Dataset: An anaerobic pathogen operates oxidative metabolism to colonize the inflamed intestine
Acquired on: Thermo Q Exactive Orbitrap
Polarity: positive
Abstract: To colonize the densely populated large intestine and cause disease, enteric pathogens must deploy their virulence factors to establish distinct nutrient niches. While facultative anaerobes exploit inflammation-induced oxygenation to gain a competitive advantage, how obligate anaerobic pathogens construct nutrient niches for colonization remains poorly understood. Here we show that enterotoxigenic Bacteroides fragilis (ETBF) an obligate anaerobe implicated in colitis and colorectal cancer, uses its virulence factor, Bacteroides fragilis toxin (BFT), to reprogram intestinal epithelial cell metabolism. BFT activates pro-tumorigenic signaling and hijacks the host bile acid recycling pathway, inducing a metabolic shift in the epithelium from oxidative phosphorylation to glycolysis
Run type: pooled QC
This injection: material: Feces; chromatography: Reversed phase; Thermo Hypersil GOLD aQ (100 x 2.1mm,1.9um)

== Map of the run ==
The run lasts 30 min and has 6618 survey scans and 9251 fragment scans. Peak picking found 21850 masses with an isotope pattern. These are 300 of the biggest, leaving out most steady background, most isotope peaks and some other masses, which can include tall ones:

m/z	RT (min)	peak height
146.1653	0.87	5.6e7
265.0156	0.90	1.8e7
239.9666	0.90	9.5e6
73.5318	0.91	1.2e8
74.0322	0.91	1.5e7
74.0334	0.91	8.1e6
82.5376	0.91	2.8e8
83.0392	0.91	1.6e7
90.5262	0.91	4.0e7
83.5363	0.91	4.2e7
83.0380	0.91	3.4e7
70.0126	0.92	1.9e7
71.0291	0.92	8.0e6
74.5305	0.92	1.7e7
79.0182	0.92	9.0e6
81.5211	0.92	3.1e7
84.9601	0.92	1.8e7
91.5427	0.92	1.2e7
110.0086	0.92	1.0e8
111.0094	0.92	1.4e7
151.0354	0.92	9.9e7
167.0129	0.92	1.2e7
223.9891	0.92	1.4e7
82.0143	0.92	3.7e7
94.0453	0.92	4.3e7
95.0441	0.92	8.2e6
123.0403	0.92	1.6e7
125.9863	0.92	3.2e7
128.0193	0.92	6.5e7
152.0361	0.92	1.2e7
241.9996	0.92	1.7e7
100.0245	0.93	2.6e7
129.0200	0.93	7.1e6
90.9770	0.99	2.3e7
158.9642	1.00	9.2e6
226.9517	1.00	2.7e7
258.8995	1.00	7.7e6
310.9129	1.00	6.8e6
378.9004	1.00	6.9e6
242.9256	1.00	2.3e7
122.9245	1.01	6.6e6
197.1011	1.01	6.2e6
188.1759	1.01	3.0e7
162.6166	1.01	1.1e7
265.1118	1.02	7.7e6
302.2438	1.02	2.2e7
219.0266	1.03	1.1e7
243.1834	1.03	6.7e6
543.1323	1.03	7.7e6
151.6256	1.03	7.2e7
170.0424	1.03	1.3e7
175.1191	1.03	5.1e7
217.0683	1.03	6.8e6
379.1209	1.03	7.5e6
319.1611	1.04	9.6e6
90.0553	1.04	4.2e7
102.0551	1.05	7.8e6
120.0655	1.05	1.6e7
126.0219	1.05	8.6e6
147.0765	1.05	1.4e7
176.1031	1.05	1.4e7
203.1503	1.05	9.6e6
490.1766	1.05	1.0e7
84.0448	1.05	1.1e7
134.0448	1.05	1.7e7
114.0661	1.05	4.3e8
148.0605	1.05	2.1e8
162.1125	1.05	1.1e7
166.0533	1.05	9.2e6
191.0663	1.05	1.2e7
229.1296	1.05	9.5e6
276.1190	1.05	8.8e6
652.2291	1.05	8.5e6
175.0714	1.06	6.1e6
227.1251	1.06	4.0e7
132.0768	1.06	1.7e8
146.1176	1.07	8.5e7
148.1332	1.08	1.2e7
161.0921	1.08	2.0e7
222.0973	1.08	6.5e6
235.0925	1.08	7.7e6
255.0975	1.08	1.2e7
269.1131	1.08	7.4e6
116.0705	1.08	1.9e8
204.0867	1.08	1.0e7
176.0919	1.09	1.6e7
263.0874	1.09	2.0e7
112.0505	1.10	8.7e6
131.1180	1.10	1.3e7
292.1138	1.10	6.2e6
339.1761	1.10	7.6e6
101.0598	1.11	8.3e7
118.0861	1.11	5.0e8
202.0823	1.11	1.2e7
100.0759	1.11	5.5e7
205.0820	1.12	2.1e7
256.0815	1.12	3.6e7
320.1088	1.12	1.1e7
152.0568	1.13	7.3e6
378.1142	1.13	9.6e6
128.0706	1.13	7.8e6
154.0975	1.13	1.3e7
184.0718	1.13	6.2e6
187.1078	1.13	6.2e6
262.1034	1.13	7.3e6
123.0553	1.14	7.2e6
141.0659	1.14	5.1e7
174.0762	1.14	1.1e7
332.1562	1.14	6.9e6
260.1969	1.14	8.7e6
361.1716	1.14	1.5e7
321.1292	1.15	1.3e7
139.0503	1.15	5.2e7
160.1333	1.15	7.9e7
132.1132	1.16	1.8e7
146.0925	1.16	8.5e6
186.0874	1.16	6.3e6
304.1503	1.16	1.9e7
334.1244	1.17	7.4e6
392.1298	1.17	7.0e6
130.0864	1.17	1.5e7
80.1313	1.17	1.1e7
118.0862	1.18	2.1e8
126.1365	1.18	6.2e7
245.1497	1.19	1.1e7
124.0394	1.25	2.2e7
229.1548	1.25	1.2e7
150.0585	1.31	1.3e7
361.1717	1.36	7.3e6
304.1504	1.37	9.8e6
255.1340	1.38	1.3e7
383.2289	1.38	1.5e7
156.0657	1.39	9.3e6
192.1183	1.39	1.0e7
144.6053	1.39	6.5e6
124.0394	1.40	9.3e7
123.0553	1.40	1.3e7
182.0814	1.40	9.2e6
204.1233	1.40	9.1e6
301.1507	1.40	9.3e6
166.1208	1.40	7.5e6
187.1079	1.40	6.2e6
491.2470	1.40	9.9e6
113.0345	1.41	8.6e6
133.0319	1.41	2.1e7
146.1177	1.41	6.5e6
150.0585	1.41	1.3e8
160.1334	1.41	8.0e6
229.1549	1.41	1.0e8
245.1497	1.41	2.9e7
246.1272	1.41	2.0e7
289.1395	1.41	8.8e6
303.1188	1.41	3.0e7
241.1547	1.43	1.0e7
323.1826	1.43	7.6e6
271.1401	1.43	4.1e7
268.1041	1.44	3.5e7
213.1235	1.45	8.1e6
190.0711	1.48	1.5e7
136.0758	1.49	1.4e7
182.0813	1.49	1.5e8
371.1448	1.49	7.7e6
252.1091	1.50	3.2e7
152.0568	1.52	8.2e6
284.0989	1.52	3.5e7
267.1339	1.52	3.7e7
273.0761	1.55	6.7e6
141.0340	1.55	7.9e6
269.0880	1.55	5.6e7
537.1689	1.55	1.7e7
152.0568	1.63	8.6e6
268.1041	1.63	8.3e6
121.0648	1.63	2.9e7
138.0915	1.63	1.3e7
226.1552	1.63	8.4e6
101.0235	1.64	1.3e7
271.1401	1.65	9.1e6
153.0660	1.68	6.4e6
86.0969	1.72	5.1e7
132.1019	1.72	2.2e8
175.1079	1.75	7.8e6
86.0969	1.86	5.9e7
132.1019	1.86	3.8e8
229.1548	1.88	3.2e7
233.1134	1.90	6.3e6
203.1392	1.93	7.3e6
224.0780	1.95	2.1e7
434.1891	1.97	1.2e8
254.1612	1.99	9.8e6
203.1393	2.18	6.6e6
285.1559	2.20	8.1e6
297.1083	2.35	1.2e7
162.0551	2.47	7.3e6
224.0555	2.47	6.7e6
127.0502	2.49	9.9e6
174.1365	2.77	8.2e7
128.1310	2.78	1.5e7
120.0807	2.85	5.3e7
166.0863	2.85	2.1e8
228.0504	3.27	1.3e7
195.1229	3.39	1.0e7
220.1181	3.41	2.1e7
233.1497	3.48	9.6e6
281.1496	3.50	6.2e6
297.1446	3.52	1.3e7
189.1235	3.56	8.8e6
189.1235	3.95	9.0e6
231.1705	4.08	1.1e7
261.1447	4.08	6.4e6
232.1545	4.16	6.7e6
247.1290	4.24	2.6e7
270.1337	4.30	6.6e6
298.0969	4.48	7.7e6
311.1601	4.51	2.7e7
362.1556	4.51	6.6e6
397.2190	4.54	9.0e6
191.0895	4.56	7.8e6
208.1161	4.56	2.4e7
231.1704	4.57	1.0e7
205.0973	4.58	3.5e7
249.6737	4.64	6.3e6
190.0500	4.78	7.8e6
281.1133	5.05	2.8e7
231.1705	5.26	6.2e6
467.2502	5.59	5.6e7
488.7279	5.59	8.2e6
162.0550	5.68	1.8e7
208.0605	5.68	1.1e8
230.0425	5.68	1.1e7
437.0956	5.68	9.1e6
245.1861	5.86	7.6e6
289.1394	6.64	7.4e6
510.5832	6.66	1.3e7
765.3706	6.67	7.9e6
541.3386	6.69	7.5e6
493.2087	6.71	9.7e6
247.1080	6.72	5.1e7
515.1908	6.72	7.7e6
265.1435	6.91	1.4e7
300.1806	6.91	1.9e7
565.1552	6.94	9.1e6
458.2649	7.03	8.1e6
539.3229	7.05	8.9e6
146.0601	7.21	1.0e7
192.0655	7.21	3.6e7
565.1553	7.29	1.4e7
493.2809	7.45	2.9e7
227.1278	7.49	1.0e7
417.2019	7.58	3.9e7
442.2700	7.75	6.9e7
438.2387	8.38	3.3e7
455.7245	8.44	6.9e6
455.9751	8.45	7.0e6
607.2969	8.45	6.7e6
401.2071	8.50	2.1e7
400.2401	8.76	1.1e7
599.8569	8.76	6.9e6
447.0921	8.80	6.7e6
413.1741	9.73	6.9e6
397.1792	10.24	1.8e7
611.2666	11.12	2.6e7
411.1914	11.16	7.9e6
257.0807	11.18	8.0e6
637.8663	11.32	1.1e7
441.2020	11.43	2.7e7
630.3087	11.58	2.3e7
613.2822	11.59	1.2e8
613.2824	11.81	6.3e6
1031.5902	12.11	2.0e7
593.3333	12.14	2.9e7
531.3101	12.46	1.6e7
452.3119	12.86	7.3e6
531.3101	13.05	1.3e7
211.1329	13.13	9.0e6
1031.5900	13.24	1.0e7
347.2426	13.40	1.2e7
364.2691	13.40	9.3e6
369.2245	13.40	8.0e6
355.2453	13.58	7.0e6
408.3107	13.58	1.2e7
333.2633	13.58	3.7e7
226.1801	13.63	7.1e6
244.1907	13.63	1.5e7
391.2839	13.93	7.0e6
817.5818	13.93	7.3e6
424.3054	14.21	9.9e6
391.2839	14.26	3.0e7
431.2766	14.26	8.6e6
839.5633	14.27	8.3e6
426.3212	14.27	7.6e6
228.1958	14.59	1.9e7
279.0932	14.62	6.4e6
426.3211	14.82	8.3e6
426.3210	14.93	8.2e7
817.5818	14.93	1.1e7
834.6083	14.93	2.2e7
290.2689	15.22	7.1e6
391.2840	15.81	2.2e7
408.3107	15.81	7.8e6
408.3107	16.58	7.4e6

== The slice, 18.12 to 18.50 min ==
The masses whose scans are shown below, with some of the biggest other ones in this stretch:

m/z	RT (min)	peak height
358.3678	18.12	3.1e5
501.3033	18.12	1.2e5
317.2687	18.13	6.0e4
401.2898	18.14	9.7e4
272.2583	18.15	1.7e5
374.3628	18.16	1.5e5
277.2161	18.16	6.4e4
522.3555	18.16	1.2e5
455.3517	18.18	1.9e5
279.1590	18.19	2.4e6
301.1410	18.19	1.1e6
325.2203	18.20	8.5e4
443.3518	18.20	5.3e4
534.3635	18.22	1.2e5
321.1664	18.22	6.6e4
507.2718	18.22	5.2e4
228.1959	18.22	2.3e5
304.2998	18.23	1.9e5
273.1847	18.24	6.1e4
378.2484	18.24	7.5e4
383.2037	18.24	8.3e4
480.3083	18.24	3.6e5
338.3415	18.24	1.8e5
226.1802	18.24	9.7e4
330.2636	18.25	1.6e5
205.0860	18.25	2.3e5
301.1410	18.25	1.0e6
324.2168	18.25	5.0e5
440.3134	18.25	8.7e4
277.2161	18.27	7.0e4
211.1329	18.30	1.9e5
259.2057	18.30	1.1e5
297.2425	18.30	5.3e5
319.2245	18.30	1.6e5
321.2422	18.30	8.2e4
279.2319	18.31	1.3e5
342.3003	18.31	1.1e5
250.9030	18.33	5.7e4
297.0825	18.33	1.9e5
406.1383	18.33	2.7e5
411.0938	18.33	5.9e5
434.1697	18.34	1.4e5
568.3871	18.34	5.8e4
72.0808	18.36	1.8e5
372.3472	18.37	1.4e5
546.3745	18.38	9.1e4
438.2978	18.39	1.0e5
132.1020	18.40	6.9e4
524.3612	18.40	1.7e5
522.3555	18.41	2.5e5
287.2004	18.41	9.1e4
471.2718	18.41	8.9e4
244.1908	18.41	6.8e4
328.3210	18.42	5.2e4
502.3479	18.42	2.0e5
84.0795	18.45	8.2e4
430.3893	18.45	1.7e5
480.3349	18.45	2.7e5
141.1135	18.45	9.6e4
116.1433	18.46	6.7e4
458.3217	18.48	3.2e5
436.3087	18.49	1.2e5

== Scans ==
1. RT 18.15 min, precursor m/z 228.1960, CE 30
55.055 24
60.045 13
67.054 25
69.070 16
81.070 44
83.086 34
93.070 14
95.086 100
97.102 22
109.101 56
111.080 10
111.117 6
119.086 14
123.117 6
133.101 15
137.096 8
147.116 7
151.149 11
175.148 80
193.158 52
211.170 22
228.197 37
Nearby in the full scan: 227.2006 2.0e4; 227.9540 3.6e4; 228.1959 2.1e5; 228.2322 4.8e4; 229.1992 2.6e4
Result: Ion formula C13H26NO2+; adduct and structure open. Confidence 1.00. Class: Fatty Acyls.
Peak formulas, by exact mass:
- 228.197: C13H26NO2+ (precursor)
- 211.170: C13H23O2+
- 193.158: C13H21O+
- 175.148: C13H19+
- 151.149: C11H19+
- 147.116: C11H15+
- 133.101: C10H13+
- 123.117: C9H15+
- 119.086: C9H11+
- 111.117: C8H15+
- 111.080: C7H11O+
- 109.101: C8H13+
- 97.102: C7H13+
- 95.086: C7H11+
- 93.070: C7H9+
- 83.086: C6H11+
- 81.070: C6H9+
- 69.070: C5H9+
- 67.054: C5H7+
- 60.045: C2H6NO+
- 55.055: C4H7+

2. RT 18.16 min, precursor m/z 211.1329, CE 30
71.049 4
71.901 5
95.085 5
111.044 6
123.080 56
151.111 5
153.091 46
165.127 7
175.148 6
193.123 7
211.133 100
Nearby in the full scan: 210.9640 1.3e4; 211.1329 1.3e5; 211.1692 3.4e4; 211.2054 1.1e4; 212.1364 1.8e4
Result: Likely formula C12H18O3 ([M+H]+, ion C12H19O3+). Confidence 0.80.
Peak formulas, by exact mass:
- 211.133: C12H19O3+ (precursor)
- 193.123: C12H17O2+
- 165.127: C11H17O+
- 153.091: C9H13O2+
- 151.111: C10H15O+
- 123.080: C8H11O+
- 111.044: C6H7O2+
- 95.085: C7H11+
- 71.049: C4H7O+

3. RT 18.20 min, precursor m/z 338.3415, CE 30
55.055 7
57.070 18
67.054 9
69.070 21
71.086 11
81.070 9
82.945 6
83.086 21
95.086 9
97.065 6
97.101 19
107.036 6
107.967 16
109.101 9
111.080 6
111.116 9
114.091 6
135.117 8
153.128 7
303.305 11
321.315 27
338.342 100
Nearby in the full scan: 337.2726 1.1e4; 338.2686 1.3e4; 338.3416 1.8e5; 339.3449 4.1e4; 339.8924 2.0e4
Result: [M+H]+ of C22H43NO. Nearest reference: FA 22:1 amide; the fit is partial.
Peak formulas, by exact mass:
- 338.342: C22H44NO+ (precursor)
- 321.315: C22H41O+
- 303.305: C22H39+
- 135.117: C10H15+
- 111.116: C8H15+
- 111.080: C7H11O+
- 109.101: C8H13+
- 97.101: C7H13+
- 95.086: C7H11+
- 83.086: C6H11+
- 81.070: C6H9+
- 71.086: C5H11+
- 69.070: C5H9+
- 67.054: C5H7+
- 57.070: C4H9+
- 55.055: C4H7+

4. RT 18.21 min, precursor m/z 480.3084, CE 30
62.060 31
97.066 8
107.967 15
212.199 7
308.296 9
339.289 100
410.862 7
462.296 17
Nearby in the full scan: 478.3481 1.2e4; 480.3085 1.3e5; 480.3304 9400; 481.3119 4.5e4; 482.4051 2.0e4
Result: Fragments are those of a lysophosphatidylethanolamine. Mass fits LPE 18:1, C23H46NO7P, as [M+H]+.
Peak formulas, by exact mass:
- 339.289: C21H39O3+
- 308.296: C20H38NO+
- 97.066: C6H9O+
- 62.060: C2H8NO+

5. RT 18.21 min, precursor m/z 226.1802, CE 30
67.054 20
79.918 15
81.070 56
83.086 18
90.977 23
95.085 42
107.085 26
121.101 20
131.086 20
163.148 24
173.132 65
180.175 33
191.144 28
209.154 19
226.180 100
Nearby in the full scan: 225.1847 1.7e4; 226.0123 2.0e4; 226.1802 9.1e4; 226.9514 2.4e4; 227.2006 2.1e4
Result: Ion formula C13H24NO2+; adduct and structure open. Confidence 0.98.
Peak formulas, by exact mass:
- 226.180: C13H24NO2+ (precursor)
- 209.154: C13H21O2+
- 191.144: C13H19O+
- 180.175: C12H22N+
- 173.132: C13H17+
- 163.148: C12H19+
- 131.086: C10H11+
- 121.101: C9H13+
- 107.085: C8H11+
- 95.085: C7H11+
- 83.086: C6H11+
- 81.070: C6H9+
- 67.054: C5H7+

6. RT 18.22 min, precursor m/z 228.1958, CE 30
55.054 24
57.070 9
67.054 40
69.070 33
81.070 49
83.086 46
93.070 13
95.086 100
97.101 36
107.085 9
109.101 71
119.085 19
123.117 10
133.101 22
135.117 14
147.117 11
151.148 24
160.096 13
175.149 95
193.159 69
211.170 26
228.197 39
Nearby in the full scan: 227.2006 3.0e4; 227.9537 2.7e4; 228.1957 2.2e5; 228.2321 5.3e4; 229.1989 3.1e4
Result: Ion formula C13H26NO2+; adduct and structure open. Confidence 1.00. Class: Fatty Acyls.
Peak formulas, by exact mass:
- 228.197: C13H26NO2+ (precursor)
- 211.170: C13H23O2+
- 193.159: C13H21O+
- 175.149: C13H19+
- 151.148: C11H19+
- 147.117: C11H15+
- 135.117: C10H15+
- 133.101: C10H13+
- 123.117: C9H15+
- 119.085: C9H11+
- 109.101: C8H13+
- 107.085: C8H11+
- 97.101: C7H13+
- 95.086: C7H11+
- 93.070: C7H9+
- 83.086: C6H11+
- 81.070: C6H9+
- 69.070: C5H9+
- 67.054: C5H7+
- 57.070: C4H9+
- 55.054: C4H7+

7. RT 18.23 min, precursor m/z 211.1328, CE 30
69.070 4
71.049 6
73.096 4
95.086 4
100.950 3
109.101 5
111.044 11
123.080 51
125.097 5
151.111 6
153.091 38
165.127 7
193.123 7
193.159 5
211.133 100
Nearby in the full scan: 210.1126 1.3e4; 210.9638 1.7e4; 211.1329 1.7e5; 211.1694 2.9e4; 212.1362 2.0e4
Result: Ion formula C12H19O3+; adduct and structure open. Confidence 1.00.
Peak formulas, by exact mass:
- 211.133: C12H19O3+ (precursor)
- 193.123: C12H17O2+
- 165.127: C11H17O+
- 153.091: C9H13O2+
- 151.111: C10H15O+
- 125.097: C8H13O+
- 123.080: C8H11O+
- 111.044: C6H7O2+
- 109.101: C8H13+
- 95.086: C7H11+
- 71.049: C4H7O+
- 69.070: C5H9+

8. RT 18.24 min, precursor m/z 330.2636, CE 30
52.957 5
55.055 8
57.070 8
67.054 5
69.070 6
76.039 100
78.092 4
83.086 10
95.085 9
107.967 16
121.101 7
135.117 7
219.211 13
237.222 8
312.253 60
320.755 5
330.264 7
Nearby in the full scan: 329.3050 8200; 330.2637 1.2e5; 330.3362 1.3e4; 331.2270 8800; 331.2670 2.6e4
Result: Tentative: 3-hydroxyhexadecanoyl glycine (C18H35NO4, [M+H]+), C(CCCCCCCCCCCC)C(O)CC(=O)NCC(=O)O, or a close isomer. The spectrum does not place double bonds or branches.
Peak formulas, by exact mass:
- 330.264: C18H36NO4+ (precursor)
- 312.253: C18H34NO3+
- 237.222: C16H29O+
- 219.211: C16H27+
- 135.117: C10H15+
- 121.101: C9H13+
- 95.085: C7H11+
- 83.086: C6H11+
- 76.039: C2H6NO2+
- 69.070: C5H9+
- 67.054: C5H7+
- 57.070: C4H9+
- 55.055: C4H7+

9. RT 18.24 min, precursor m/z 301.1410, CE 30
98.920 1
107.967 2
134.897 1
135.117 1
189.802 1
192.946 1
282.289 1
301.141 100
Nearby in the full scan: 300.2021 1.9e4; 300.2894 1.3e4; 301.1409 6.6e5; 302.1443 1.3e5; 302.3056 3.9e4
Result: Tentative composition C16H22NaO4+. A better scan would help confirm this.

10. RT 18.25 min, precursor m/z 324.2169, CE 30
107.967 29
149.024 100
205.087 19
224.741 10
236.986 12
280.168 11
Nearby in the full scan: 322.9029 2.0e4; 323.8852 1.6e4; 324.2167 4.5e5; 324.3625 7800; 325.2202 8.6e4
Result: Tentative composition C18H30NO4+. Confidence 0.83.
Peak formulas, by exact mass:
- 280.168: C16H24O4+•
- 149.024: C8H5O3+

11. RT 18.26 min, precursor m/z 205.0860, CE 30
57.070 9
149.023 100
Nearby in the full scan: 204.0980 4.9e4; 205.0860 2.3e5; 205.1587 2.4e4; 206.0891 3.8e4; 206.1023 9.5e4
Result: Ion formula C12H13O3+; adduct and structure open. Confidence 1.00.
Peak formulas, by exact mass:
- 149.023: C8H5O3+
- 57.070: C4H9+

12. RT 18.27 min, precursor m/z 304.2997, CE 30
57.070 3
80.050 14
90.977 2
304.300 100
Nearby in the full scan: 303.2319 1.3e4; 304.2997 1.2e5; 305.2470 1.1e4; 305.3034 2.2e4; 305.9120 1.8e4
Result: [M]+ of C21H38N: Cetylpyridinium, CCCCCCCCCCCCCCCC[n+]1ccccc1, or an isomer much like it. Confidence 0.93. Class: Pyridines and derivatives.
Peak formulas, by exact mass:
- 304.300: C21H38N+ (precursor)
- 80.050: C5H6N+
- 57.070: C4H9+

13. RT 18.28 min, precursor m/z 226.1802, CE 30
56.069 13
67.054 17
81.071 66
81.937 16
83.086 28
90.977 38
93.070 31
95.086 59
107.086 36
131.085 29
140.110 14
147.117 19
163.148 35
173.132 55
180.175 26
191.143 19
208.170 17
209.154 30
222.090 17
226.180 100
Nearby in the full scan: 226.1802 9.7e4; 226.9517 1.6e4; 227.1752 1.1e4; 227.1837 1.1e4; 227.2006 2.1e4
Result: Ion formula C13H24NO2+; adduct and structure open. Confidence 1.00.
Peak formulas, by exact mass:
- 226.180: C13H24NO2+ (precursor)
- 209.154: C13H21O2+
- 208.170: C13H22NO+
- 191.143: C13H19O+
- 180.175: C12H22N+
- 173.132: C13H17+
- 163.148: C12H19+
- 147.117: C11H15+
- 131.085: C10H11+
- 107.086: C8H11+
- 95.086: C7H11+
- 93.070: C7H9+
- 83.086: C6H11+
- 81.071: C6H9+
- 67.054: C5H7+

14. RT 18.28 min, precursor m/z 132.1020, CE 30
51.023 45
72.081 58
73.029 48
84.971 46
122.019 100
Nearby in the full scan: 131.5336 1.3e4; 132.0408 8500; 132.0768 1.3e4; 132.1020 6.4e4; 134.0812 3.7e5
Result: Likely formula C6H13NO2 ([M+H]+, ion C6H14NO2+). Confidence 0.71.
Peak formulas, by exact mass:
- 73.029: C3H5O2+
- 72.081: C4H10N+
- 51.023: C4H3+

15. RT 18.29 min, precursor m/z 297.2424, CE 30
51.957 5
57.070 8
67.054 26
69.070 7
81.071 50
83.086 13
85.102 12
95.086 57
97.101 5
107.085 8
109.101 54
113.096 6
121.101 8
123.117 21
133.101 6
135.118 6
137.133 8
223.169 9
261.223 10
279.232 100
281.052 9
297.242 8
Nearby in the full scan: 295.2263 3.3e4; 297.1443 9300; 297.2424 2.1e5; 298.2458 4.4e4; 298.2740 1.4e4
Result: Ion formula C18H33O3+; adduct and structure open. Confidence 1.00.
Peak formulas, by exact mass:
- 297.242: C18H33O3+ (precursor)
- 279.232: C18H31O2+
- 223.169: C14H23O2+
- 137.133: C10H17+
- 133.101: C10H13+
- 123.117: C9H15+
- 121.101: C9H13+
- 113.096: C7H13O+
- 109.101: C8H13+
- 107.085: C8H11+
- 97.101: C7H13+
- 95.086: C7H11+
- 85.102: C6H13+
- 83.086: C6H11+
- 81.071: C6H9+
- 69.070: C5H9+
- 67.054: C5H7+
- 57.070: C4H9+

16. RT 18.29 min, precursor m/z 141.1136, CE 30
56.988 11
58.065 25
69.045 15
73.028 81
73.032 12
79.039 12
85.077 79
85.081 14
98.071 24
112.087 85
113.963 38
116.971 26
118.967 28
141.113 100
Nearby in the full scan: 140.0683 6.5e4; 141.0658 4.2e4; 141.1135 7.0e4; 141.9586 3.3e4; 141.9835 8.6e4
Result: Best structure, with high confidence: Methenamine, C1N2CN3CN1CN(C2)C3 (C6H12N4, [M+H]+). Confidence 0.90. Class: Diazinanes.
Structure candidates for C6H12N4 [M+H]+, most likely first:
- Methenamine, C1N2CN3CN1CN(C2)C3, p=90%
- other, p=10%
Peak formulas, by exact mass:
- 141.113: C6H13N4+ (precursor)
- 112.087: C5H10N3+
- 98.071: C4H8N3+
- 85.077: C4H9N2+
- 69.045: C3H5N2+
- 58.065: C3H8N+

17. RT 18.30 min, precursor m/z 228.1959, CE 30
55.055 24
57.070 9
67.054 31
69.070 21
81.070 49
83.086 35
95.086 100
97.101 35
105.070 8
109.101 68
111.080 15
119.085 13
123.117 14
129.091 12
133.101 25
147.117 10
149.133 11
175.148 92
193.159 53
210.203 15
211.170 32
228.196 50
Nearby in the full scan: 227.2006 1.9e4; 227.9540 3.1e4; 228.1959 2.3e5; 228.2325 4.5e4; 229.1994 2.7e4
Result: Ion formula C13H26NO2+; adduct and structure open. Confidence 1.00. Class: Fatty Acyls.
Peak formulas, by exact mass:
- 228.196: C13H26NO2+ (precursor)
- 211.170: C13H23O2+
- 193.159: C13H21O+
- 175.148: C13H19+
- 149.133: C11H17+
- 147.117: C11H15+
- 133.101: C10H13+
- 129.091: C7H13O2+
- 123.117: C9H15+
- 119.085: C9H11+
- 111.080: C7H11O+
- 109.101: C8H13+
- 105.070: C8H9+
- 97.101: C7H13+
- 95.086: C7H11+
- 83.086: C6H11+
- 81.070: C6H9+
- 69.070: C5H9+
- 67.054: C5H7+
- 57.070: C4H9+
- 55.055: C4H7+

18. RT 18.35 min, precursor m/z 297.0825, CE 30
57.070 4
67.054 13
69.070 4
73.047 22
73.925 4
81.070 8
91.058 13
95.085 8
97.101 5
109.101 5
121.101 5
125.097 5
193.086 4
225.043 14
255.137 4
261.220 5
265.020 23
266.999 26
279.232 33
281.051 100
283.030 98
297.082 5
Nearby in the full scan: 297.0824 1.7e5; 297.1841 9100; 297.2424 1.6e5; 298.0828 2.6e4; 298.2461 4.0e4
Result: Low-mass fragments fit 95.085 C7H11+, 81.070 C6H9+, 67.054 C5H7+. No confident formula. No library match. The spectrum may be mixed.

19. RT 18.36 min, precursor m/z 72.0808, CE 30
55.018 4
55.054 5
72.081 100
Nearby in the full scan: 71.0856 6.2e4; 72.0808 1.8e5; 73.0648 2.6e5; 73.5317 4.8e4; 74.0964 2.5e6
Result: Ion formula C4H10N+; adduct and structure open. A better scan would help confirm this. Confidence 0.98.
Peak formulas, by exact mass:
- 72.081: C4H10N+ (precursor)
- 55.054: C4H7+

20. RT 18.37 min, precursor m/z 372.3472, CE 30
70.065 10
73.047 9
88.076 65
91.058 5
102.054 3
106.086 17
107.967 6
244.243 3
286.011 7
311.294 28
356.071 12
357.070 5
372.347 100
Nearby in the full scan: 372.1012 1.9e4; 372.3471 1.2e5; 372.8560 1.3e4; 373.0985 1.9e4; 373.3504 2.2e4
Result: Likely formula C22H45NO3 ([M+H]+, ion C22H46NO3+). Confidence 0.95. Class: Fatty Acyls.
Structure candidates for C22H45NO3 [M+H]+, most likely first:
- N,N-bis(2-hydroxyethyl)octadecanamide, CCCCCCCCCCCCCCCCCC(=O)N(CCO)CCO, p=28%
- 2-(2-hydroxyethylamino)ethyl octadecanoate, CCCCCCCCCCCCCCCCCC(=O)OCCNCCO, p=24%
- other, p=48%
Peak formulas, by exact mass:
- 372.347: C22H46NO3+ (precursor)
- 311.294: C20H39O2+
- 106.086: C4H12NO2+
- 102.054: C4H8NO2+
- 88.076: C4H10NO+
- 70.065: C4H8N+

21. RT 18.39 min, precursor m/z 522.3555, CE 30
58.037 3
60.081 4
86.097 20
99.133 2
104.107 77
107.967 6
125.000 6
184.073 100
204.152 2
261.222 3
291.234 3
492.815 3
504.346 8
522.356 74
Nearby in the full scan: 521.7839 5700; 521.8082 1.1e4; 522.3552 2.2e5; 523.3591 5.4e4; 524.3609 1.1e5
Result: lysophosphatidylcholine; LPC 18:1; C26H52NO7P; [M+H]+.
Peak formulas, by exact mass:
- 522.356: C26H53NO7P+ (precursor)
- 504.346: C26H51NO6P+
- 184.073: C5H15NO4P+
- 125.000: C2H6O4P+
- 104.107: C5H14NO+
- 86.097: C5H12N+
- 60.081: C3H10N+

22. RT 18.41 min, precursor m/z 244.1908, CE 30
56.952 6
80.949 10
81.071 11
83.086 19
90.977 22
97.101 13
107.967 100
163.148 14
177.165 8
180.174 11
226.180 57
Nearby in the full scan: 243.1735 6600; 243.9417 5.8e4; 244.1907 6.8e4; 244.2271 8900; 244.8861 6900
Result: Likely formula C13H25NO3 ([M+H]+, ion C13H26NO3+). Confidence 0.74.
Structure candidates for C13H25NO3 [M+H]+, most likely first:
- N-Undecanoylglycine, CCCCCCCCCCC(=O)NCC(=O)O, p=4%
- 12-formamidododecanoic acid, O=CNCCCCCCCCCCCC(=O)O, p=4%
- 13-amino-13-oxotridecanoic acid, NC(=O)CCCCCCCCCCCC(=O)O (in silico), p=4%
- other, p=88%
Peak formulas, by exact mass:
- 226.180: C13H24NO2+
- 180.174: C12H22N+
- 163.148: C12H19+
- 97.101: C7H13+
- 83.086: C6H11+
- 81.071: C6H9+

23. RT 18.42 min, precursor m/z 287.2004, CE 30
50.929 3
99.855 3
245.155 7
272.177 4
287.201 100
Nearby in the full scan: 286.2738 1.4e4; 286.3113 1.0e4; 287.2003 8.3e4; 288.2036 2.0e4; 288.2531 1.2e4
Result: Tentative composition C19H27O2+. Confidence 0.83.
Structure candidates for C19H26O2 [M+H]+, most likely first:
- 12-hydroxy-7-oxo-20-norabieta-8,11,13-triene, CC(C)c1cc2c(cc1O)C1CCCC(C)(C)C1CC2=O, p=14%
- CC(C)c1cc(C=O)c2c(c1O)CC1C(C)CCCC21C, p=5%
- CC(C)OC1=CC(=O)C(CCc2ccccc2)C(C)(C)C1, p=4%
- other, p=77%
Peak formulas, by exact mass:
- 287.201: C19H27O2+ (precursor)
- 272.177: C18H24O2+•
- 245.155: C16H21O2+

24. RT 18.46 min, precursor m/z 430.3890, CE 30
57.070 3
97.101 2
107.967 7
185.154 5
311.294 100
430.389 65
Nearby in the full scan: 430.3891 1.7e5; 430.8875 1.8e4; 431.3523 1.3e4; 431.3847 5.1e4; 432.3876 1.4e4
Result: Ion formula C25H52NO4+; adduct and structure open. Confidence 0.93.
Structure candidates for C25H52NO4 [M]+, most likely first:
- bis(2-hydroxyethyl)-methyl-(2-octadecanoyloxyethyl)azanium, CCCCCCCCCCCCCCCCCC(=O)OCC[N+](C)(CCO)CCO, p=36%
- other, p=64%
Peak formulas, by exact mass:
- 430.389: C25H52NO4+ (precursor)
- 311.294: C20H39O2+
- 185.154: C11H21O2+

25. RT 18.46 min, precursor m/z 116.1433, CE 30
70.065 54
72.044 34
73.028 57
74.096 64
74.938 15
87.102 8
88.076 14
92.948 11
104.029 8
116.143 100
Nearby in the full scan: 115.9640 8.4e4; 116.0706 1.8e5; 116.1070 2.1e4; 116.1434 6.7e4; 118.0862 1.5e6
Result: Tentative composition C7H18N+. The spectrum may be mixed.

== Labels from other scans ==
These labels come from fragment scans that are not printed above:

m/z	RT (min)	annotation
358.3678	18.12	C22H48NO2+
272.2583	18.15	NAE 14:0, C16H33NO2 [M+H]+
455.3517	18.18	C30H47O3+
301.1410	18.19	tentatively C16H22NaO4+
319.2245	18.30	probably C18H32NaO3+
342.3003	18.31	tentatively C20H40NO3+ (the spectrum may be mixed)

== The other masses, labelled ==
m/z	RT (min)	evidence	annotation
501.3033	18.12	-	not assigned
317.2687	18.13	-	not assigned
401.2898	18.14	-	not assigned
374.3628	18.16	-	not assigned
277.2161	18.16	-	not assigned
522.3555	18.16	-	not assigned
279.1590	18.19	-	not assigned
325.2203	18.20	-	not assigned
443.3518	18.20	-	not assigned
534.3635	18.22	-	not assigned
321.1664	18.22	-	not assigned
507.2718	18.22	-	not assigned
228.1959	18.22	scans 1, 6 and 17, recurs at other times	C13H26NO2+ (perhaps background, or a peak's tail)
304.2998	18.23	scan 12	Cetylpyridinium or an isomer, C21H38N [M]+, usually a lab contaminant
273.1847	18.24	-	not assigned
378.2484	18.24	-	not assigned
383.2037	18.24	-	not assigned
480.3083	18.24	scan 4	LPE 18:1, C23H46NO7P [M+H]+
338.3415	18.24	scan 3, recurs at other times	tentatively FA 22:1 amide or an isomer, C22H43NO [M+H]+, usually a lab contaminant (perhaps background, or a peak's tail)
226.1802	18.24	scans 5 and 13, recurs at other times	C13H24NO2+ (perhaps background, or a peak's tail)
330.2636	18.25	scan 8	tentatively 3-hydroxyhexadecanoyl glycine or an isomer, C18H35NO4 [M+H]+
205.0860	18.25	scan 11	C12H13O3+
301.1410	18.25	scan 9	tentatively C16H22NaO4+
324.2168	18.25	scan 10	tentatively C18H30NO4+
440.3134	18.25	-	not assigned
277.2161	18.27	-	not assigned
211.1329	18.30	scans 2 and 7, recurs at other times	probably C12H18O3 [M+H]+ (perhaps background, or a peak's tail)
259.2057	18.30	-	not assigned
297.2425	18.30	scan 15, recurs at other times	C18H33O3+ (perhaps background, or a peak's tail)
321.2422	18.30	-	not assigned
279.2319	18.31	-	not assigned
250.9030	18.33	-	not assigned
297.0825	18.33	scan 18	not assigned
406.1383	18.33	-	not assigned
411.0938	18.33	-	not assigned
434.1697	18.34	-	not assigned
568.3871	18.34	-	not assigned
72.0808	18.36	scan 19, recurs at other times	probably C4H10N+ (perhaps background, or a peak's tail)
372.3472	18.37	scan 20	probably C22H45NO3 [M+H]+
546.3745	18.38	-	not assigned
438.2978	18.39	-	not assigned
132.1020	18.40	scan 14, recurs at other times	probably C6H13NO2 [M+H]+ (perhaps background, or a peak's tail)
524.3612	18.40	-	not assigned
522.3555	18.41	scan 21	LPC 18:1, C26H52NO7P [M+H]+
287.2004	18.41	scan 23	tentatively C19H27O2+
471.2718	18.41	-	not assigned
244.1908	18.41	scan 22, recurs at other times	probably C13H25NO3 [M+H]+ (perhaps background, or a peak's tail)
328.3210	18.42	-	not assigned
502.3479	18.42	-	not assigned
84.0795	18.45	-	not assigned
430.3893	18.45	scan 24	C25H52NO4+
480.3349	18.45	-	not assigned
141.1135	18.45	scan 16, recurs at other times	Methenamine, C6H12N4 [M+H]+, usually a lab contaminant (perhaps background, or a peak's tail)
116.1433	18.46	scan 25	tentatively C7H18N+ (the spectrum may be mixed)
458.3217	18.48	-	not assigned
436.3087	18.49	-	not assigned